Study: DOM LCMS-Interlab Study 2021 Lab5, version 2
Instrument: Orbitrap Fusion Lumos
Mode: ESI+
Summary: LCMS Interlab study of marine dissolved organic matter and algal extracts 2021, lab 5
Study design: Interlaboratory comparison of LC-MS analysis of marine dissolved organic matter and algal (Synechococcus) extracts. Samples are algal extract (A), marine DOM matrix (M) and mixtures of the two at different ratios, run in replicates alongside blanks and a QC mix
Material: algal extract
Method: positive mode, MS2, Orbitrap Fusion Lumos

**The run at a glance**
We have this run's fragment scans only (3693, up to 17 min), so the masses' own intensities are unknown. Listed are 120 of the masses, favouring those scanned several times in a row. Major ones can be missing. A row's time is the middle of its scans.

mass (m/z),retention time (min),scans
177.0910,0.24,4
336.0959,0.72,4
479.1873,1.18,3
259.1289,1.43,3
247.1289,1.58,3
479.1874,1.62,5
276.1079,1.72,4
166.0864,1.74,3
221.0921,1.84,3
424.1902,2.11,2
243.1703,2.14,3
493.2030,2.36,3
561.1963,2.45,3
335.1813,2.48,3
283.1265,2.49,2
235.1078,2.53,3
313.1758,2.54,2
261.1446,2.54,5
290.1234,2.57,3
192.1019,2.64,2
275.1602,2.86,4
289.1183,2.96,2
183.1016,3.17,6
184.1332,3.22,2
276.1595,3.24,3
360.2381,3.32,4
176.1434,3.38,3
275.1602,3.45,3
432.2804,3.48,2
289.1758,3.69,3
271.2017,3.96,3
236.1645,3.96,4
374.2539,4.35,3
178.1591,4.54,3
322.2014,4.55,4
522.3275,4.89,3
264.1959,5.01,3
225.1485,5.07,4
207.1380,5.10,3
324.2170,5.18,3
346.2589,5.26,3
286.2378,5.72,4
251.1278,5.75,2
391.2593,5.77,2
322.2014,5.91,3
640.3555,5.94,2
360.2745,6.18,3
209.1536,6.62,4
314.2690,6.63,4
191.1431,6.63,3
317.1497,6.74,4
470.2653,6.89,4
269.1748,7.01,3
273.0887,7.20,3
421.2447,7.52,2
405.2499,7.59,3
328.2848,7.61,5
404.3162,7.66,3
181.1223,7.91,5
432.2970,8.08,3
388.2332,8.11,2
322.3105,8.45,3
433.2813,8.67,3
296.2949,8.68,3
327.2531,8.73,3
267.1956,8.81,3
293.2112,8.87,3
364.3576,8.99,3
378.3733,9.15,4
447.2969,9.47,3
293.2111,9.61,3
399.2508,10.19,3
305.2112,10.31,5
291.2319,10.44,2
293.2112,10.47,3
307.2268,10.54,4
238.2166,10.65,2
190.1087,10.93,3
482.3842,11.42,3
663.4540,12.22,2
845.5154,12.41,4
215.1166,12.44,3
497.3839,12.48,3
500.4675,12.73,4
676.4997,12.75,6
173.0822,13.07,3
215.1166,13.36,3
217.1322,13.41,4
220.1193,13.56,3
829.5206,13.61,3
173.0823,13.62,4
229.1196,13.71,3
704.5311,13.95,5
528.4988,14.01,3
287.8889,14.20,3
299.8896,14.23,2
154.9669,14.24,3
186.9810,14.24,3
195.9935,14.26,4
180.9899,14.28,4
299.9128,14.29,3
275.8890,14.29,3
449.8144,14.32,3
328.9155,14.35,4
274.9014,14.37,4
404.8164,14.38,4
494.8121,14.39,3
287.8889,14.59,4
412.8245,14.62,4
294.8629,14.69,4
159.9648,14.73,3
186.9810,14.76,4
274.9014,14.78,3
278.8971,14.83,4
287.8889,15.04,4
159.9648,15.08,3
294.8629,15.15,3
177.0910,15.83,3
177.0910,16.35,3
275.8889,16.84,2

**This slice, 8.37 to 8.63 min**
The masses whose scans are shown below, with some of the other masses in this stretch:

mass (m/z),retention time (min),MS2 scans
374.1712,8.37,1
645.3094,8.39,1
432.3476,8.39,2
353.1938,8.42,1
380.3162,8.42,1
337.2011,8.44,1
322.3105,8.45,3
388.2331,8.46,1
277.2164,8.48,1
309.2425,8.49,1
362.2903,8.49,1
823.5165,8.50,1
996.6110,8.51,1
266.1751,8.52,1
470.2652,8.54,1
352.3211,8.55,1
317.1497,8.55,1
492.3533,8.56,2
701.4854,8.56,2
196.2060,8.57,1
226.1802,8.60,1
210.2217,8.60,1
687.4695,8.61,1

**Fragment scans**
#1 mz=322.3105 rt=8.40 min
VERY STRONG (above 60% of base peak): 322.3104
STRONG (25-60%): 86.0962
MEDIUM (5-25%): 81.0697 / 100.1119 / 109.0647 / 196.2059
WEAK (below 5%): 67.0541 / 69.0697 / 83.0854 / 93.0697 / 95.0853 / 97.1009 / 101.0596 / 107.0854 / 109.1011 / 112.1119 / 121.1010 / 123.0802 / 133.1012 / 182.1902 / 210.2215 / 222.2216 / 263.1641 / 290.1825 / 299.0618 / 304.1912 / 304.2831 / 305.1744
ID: Best ion formula, uncertain: C21H40NO+. Confidence 0.79.
Fragment ions:
67.0541 C5H7+
69.0697 C5H9+
81.0697 C6H9+
83.0854 C6H11+
86.0962 C5H12N+
93.0697 C7H9+
95.0853 C7H11+
97.1009 C7H13+
100.1119 C6H14N+
107.0854 C8H11+
109.0647 C7H9O+
109.1011 C8H13+
112.1119 C7H14N+
121.1010 C9H13+
123.0802 C8H11O+
133.1012 C10H13+
182.1902 C12H24N+
196.2059 C13H26N+
210.2215 C14H28N+
222.2216 C15H28N+
322.3104 precursor

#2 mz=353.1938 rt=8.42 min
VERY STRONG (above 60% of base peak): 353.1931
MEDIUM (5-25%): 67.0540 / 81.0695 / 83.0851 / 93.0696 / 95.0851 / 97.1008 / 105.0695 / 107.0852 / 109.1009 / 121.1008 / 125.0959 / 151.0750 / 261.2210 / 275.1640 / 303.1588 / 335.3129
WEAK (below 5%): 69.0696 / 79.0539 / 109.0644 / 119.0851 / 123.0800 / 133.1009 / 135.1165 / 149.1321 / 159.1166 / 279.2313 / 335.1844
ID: Fragments with one fitting formula: 159.1166 C12H15+, 151.0750 C9H11O2+, 149.1321 C11H17+, 135.1165 C10H15+, 133.1009 C10H13+, 125.0959 C8H13O+, 123.0800 C8H11O+, 121.1008 C9H13+, 119.0851 C9H11+, 109.1009 C8H13+, 109.0644 C7H9O+, 107.0852 C8H11+, 105.0695 C8H9+, 97.1008 C7H13+, 95.0851 C7H11+, 93.0696 C7H9+, 83.0851 C6H11+, 81.0695 C6H9+, 79.0539 C6H7+, 69.0696 C5H9+, 67.0540 C5H7+.

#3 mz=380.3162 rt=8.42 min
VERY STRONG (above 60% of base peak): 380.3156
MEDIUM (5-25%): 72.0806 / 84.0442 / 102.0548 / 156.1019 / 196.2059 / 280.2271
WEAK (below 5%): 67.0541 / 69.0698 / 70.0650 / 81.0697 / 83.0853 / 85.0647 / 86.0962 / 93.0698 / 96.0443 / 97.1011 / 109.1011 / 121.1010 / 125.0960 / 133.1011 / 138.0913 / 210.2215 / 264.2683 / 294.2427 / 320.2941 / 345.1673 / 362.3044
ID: The ion is C23H42NO3+. Confidence 0.98.
Fragment ions:
67.0541 C5H7+
69.0698 C5H9+
70.0650 C4H8N+
72.0806 C4H10N+
81.0697 C6H9+
83.0853 C6H11+
84.0442 C4H6NO+
85.0647 C5H9O+
86.0962 C5H12N+
93.0698 C7H9+
96.0443 C5H6NO+
97.1011 C7H13+
102.0548 C4H8NO2+
109.1011 C8H13+
121.1010 C9H13+
125.0960 C8H13O+
133.1011 C10H13+
138.0913 C8H12NO+
156.1019 C8H14NO2+
196.2059 C13H26N+
210.2215 C14H28N+
264.2683 C18H34N+
280.2271 C17H30NO2+
294.2427 C18H32NO2+
320.2941 C21H38NO+
362.3044 C23H40NO2+
380.3156 precursor

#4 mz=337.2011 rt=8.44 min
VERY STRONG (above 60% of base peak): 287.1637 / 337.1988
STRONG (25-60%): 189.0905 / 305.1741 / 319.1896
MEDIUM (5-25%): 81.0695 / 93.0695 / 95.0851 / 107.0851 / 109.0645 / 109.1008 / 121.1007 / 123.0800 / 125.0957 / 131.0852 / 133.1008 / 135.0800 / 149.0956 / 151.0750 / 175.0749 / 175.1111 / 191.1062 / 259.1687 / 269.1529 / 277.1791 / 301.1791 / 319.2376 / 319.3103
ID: The ion is C19H29O5+. Confidence 0.99.
Fragment ions:
81.0695 C6H9+
93.0695 C7H9+
95.0851 C7H11+
107.0851 C8H11+
109.0645 C7H9O+
109.1008 C8H13+
121.1007 C9H13+
123.0800 C8H11O+
125.0957 C8H13O+
131.0852 C10H11+
133.1008 C10H13+
135.0800 C9H11O+
149.0956 C10H13O+
151.0750 C9H11O2+
175.0749 C11H11O2+
175.1111 C12H15O+
189.0905 C12H13O2+
191.1062 C12H15O2+
259.1687 C17H23O2+
269.1529 C18H21O2+
277.1791 C17H25O3+
287.1637 C18H23O3+
301.1791 C19H25O3+
305.1741 C18H25O4+
319.1896 C19H27O4+
337.1988 precursor

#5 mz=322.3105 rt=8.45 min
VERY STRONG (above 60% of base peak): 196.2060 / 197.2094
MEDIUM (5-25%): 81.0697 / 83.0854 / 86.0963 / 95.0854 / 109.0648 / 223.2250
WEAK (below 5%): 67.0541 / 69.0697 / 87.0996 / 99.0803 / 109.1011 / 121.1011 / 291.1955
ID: Best ion formula, uncertain: C21H40NO+. This scan alone may not settle the call. Confidence 0.77.
Fragment ions:
67.0541 C5H7+
69.0697 C5H9+
81.0697 C6H9+
83.0854 C6H11+
86.0963 C5H12N+
95.0854 C7H11+
99.0803 C6H11O+
109.0648 C7H9O+
109.1011 C8H13+
121.1011 C9H13+
196.2060 C13H26N+

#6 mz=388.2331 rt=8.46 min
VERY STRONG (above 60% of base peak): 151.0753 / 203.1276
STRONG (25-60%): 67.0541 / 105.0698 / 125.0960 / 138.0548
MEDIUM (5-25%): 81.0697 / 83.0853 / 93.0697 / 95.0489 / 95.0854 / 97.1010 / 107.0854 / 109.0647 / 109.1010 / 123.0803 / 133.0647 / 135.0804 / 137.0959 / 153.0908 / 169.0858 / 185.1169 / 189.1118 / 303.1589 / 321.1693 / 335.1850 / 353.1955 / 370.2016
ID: The ion is C19H34NO7+. Confidence 0.99.
Fragment ions:
67.0541 C5H7+
81.0697 C6H9+
83.0853 C6H11+
93.0697 C7H9+
95.0489 C6H7O+
95.0854 C7H11+
97.1010 C7H13+
105.0698 C8H9+
107.0854 C8H11+
109.0647 C7H9O+
109.1010 C8H13+
123.0803 C8H11O+
125.0960 C8H13O+
133.0647 C9H9O+
135.0804 C9H11O+
137.0959 C9H13O+
151.0753 C9H11O2+
153.0908 C9H13O2+
169.0858 C9H13O3+
185.1169 C10H17O3+
189.1118 C9H17O4+
203.1276 C10H19O4+
303.1589 C18H23O4+
321.1693 C18H25O5+
335.1850 C19H27O5+
353.1955 C19H29O6+

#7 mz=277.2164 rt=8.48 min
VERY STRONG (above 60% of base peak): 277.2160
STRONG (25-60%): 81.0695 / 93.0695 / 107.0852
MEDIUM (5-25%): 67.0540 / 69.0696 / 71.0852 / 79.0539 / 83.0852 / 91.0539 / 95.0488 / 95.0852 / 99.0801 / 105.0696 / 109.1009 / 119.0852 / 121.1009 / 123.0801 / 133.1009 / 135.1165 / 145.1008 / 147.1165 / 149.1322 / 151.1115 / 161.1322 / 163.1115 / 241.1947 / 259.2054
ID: The ion is C18H29O2+. Confidence 1.00.
Fragment ions:
67.0540 C5H7+
69.0696 C5H9+
71.0852 C5H11+
79.0539 C6H7+
81.0695 C6H9+
83.0852 C6H11+
91.0539 C7H7+
93.0695 C7H9+
95.0488 C6H7O+
95.0852 C7H11+
99.0801 C6H11O+
105.0696 C8H9+
107.0852 C8H11+
109.1009 C8H13+
119.0852 C9H11+
121.1009 C9H13+
123.0801 C8H11O+
133.1009 C10H13+
135.1165 C10H15+
145.1008 C11H13+
147.1165 C11H15+
149.1322 C11H17+
151.1115 C10H15O+
161.1322 C12H17+
163.1115 C11H15O+
241.1947 C18H25+
259.2054 C18H27O+
277.2160 precursor

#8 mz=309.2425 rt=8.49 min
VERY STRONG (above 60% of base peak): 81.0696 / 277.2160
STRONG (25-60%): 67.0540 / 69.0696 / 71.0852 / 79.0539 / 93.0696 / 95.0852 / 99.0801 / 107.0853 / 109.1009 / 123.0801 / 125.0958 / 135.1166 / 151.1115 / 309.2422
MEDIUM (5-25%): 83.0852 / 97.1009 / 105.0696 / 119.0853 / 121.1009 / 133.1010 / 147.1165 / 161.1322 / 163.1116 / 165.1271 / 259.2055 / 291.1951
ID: The ion is C19H33O3+. Confidence 1.00. Likely class: Fatty Acyls.
Fragment ions:
67.0540 C5H7+
69.0696 C5H9+
71.0852 C5H11+
79.0539 C6H7+
81.0696 C6H9+
83.0852 C6H11+
93.0696 C7H9+
95.0852 C7H11+
97.1009 C7H13+
99.0801 C6H11O+
105.0696 C8H9+
107.0853 C8H11+
109.1009 C8H13+
119.0853 C9H11+
121.1009 C9H13+
123.0801 C8H11O+
125.0958 C8H13O+
133.1010 C10H13+
135.1166 C10H15+
147.1165 C11H15+
151.1115 C10H15O+
161.1322 C12H17+
163.1116 C11H15O+
165.1271 C11H17O+
259.2055 C18H27O+
277.2160 C18H29O2+
309.2422 precursor

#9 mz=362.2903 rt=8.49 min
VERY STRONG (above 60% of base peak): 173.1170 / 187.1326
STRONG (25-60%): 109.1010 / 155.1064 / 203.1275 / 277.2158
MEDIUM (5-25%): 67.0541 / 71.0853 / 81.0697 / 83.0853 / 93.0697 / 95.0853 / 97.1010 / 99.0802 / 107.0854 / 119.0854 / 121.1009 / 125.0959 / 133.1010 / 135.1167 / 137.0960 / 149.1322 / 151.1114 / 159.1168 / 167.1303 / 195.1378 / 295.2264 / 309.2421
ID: Ion C19H40NO5+, likely [M+NH4]+ of C19H36O5; structure open. Confidence 0.97. Likely class: Fatty Acyls.
Fragment ions:
67.0541 C5H7+
71.0853 C5H11+
81.0697 C6H9+
83.0853 C6H11+
93.0697 C7H9+
95.0853 C7H11+
97.1010 C7H13+
99.0802 C6H11O+
107.0854 C8H11+
109.1010 C8H13+
119.0854 C9H11+
121.1009 C9H13+
125.0959 C8H13O+
133.1010 C10H13+
135.1167 C10H15+
137.0960 C9H13O+
149.1322 C11H17+
151.1114 C10H15O+
155.1064 C9H15O2+
159.1168 C12H15+
173.1170 C9H17O3+
187.1326 C10H19O3+
195.1378 C12H19O2+
203.1275 C10H19O4+
277.2158 C18H29O2+
295.2264 C18H31O3+
309.2421 C19H33O3+

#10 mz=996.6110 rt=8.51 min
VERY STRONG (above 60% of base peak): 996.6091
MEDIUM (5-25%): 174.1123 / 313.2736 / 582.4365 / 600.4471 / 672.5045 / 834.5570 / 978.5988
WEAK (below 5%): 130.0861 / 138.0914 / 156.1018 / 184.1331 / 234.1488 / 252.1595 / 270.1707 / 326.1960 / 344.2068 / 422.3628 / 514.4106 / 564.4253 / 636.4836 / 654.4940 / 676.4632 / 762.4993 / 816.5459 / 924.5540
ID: Mass differences fit H2O to 978.5988, C6H10O5 to 834.5570, C6H12O6 to 816.5459, C12H20O10 to 672.5045. Fragments with one fitting formula: 174.1123 C8H16NO3+, 156.1018 C8H14NO2+, 130.0861 C6H12NO2+.

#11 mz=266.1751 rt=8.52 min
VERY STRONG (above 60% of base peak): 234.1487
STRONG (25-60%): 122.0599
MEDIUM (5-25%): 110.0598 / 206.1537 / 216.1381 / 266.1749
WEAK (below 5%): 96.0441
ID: The ion is C15H24NO3+. Confidence 1.00.
Fragment ions:
96.0441 C5H6NO+
110.0598 C6H8NO+
122.0599 C7H8NO+
206.1537 C13H20NO+
216.1381 C14H18NO+
234.1487 C14H20NO2+
266.1749 precursor

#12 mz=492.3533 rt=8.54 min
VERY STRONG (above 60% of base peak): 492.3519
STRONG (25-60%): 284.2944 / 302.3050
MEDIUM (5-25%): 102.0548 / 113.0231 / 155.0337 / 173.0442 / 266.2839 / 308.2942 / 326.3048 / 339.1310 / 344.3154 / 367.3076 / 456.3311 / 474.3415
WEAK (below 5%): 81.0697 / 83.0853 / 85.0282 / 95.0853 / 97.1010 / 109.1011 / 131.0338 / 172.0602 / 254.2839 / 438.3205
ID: Ion C25H50NO8+, likely [M+H]+ of C25H49NO8; structure open. Confidence 0.84.
Fragment ions:
81.0697 C6H9+
83.0853 C6H11+
85.0282 C4H5O2+
95.0853 C7H11+
97.1010 C7H13+
102.0548 C4H8NO2+
109.1011 C8H13+
113.0231 C5H5O3+
131.0338 C5H7O4+
155.0337 C7H7O4+
172.0602 C7H10NO4+
173.0442 C7H9O5+
254.2839 C17H36N+
266.2839 C18H36N+
284.2944 C18H38NO+
302.3050 C18H40NO2+
308.2942 C20H38NO+
326.3048 C20H40NO2+
344.3154 C20H42NO3+
438.3205 C25H44NO5+
456.3311 C25H46NO6+
474.3415 C25H48NO7+
492.3519 precursor

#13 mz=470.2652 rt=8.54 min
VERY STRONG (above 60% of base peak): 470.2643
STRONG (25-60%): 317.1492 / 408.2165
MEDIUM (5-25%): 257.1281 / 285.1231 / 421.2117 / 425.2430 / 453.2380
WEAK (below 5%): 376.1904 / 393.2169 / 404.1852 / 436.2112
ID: The ion is C26H36N3O5+. Confidence 0.92.
Fragment ions:
257.1281 C15H17N2O2+
285.1231 C16H17N2O3+
317.1492 C17H21N2O4+
376.1904 C24H26NO3+
393.2169 C24H29N2O3+
408.2165 C25H30NO4+
421.2117 C25H29N2O4+
425.2430 C25H33N2O4+
453.2380 C26H33N2O5+
470.2643 precursor

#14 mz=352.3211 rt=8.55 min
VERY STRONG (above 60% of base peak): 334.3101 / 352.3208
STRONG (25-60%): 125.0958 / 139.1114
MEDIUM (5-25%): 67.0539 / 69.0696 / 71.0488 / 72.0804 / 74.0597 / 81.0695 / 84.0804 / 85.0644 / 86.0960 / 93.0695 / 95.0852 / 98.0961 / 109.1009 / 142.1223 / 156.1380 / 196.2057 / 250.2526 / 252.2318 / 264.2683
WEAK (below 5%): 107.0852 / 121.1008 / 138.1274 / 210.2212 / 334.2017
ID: Ion C22H42NO2+, likely [M+H]+ of C22H41NO2; structure open. Confidence 0.82.
Fragment ions:
67.0539 C5H7+
69.0696 C5H9+
71.0488 C4H7O+
72.0804 C4H10N+
74.0597 C3H8NO+
81.0695 C6H9+
84.0804 C5H10N+
85.0644 C5H9O+
86.0960 C5H12N+
93.0695 C7H9+
95.0852 C7H11+
98.0961 C6H12N+
107.0852 C8H11+
109.1009 C8H13+
121.1008 C9H13+
125.0958 C8H13O+
138.1274 C9H16N+
139.1114 C9H15O+
142.1223 C8H16NO+
156.1380 C9H18NO+
196.2057 C13H26N+
210.2212 C14H28N+
250.2526 C17H32N+
252.2318 C16H30NO+
264.2683 C18H34N+
334.3101 C22H40NO+
352.3208 precursor

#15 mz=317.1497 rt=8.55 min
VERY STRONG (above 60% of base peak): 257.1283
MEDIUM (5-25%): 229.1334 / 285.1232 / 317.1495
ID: Ion C17H21N2O4+, likely [M+H]+ of C17H20N2O4; structure open. Confidence 0.82.
Fragment ions:
229.1334 C14H17N2O+
257.1283 C15H17N2O2+
285.1232 C16H17N2O3+
317.1495 precursor

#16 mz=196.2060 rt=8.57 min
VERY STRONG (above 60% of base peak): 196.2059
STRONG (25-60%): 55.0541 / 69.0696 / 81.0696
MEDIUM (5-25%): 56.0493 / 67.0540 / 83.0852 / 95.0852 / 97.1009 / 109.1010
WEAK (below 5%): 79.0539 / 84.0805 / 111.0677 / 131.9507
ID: The ion is C13H26N+. Confidence 1.00.
Fragment ions:
55.0541 C4H7+
56.0493 C3H6N+
67.0540 C5H7+
69.0696 C5H9+
79.0539 C6H7+
81.0696 C6H9+
83.0852 C6H11+
84.0805 C5H10N+
95.0852 C7H11+
97.1009 C7H13+
109.1010 C8H13+
196.2059 precursor

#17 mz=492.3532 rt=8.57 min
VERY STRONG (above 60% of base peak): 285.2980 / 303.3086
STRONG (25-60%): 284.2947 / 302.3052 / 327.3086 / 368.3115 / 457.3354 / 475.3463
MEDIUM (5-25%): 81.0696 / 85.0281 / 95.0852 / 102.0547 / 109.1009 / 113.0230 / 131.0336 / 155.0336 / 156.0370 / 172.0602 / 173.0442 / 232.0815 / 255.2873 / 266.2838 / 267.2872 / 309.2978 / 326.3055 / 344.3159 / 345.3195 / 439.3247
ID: The ion is C25H50NO8+. This scan alone may not settle the call.

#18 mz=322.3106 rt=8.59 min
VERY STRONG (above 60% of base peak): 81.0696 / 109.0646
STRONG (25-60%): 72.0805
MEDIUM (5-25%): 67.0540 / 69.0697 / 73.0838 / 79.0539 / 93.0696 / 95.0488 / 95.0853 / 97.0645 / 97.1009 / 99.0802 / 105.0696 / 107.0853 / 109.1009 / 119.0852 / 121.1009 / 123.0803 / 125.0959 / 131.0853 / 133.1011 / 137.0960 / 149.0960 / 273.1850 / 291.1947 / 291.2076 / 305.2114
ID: Best ion formula, uncertain: C21H40NO+. This scan alone may not settle the call. Confidence 0.77.
Fragment ions:
67.0540 C5H7+
69.0697 C5H9+
72.0805 C4H10N+
79.0539 C6H7+
81.0696 C6H9+
93.0696 C7H9+
95.0488 C6H7O+
95.0853 C7H11+
97.0645 C6H9O+
97.1009 C7H13+
99.0802 C6H11O+
105.0696 C8H9+
107.0853 C8H11+
109.0646 C7H9O+
109.1009 C8H13+
119.0852 C9H11+
121.1009 C9H13+
123.0803 C8H11O+
125.0959 C8H13O+
131.0853 C10H11+
133.1011 C10H13+
137.0960 C9H13O+
149.0960 C10H13O+

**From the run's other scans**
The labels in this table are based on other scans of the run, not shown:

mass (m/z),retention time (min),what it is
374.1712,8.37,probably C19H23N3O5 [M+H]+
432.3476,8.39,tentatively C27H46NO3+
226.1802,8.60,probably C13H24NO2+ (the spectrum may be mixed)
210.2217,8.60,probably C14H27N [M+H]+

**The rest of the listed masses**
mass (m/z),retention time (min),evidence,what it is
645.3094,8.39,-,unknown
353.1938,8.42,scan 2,unknown
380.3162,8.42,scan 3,C23H42NO3+
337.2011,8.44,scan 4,C19H29O5+
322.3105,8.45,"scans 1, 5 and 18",tentatively C21H40NO+
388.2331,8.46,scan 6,C19H34NO7+
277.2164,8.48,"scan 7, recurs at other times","C18H29O2+ (perhaps background, or a peak's tail)"
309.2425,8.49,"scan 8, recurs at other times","C19H33O3+ (perhaps background, or a peak's tail)"
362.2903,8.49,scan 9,probably C19H36O5 [M+NH4]+
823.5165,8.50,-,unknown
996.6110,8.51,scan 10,unknown
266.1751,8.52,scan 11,C15H24NO3+
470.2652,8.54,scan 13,C26H36N3O5+
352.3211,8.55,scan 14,probably C22H41NO2 [M+H]+
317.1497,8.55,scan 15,probably C17H20N2O4 [M+H]+
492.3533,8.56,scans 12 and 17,probably C25H49NO8 [M+H]+
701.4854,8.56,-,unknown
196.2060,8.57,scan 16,C13H26N+
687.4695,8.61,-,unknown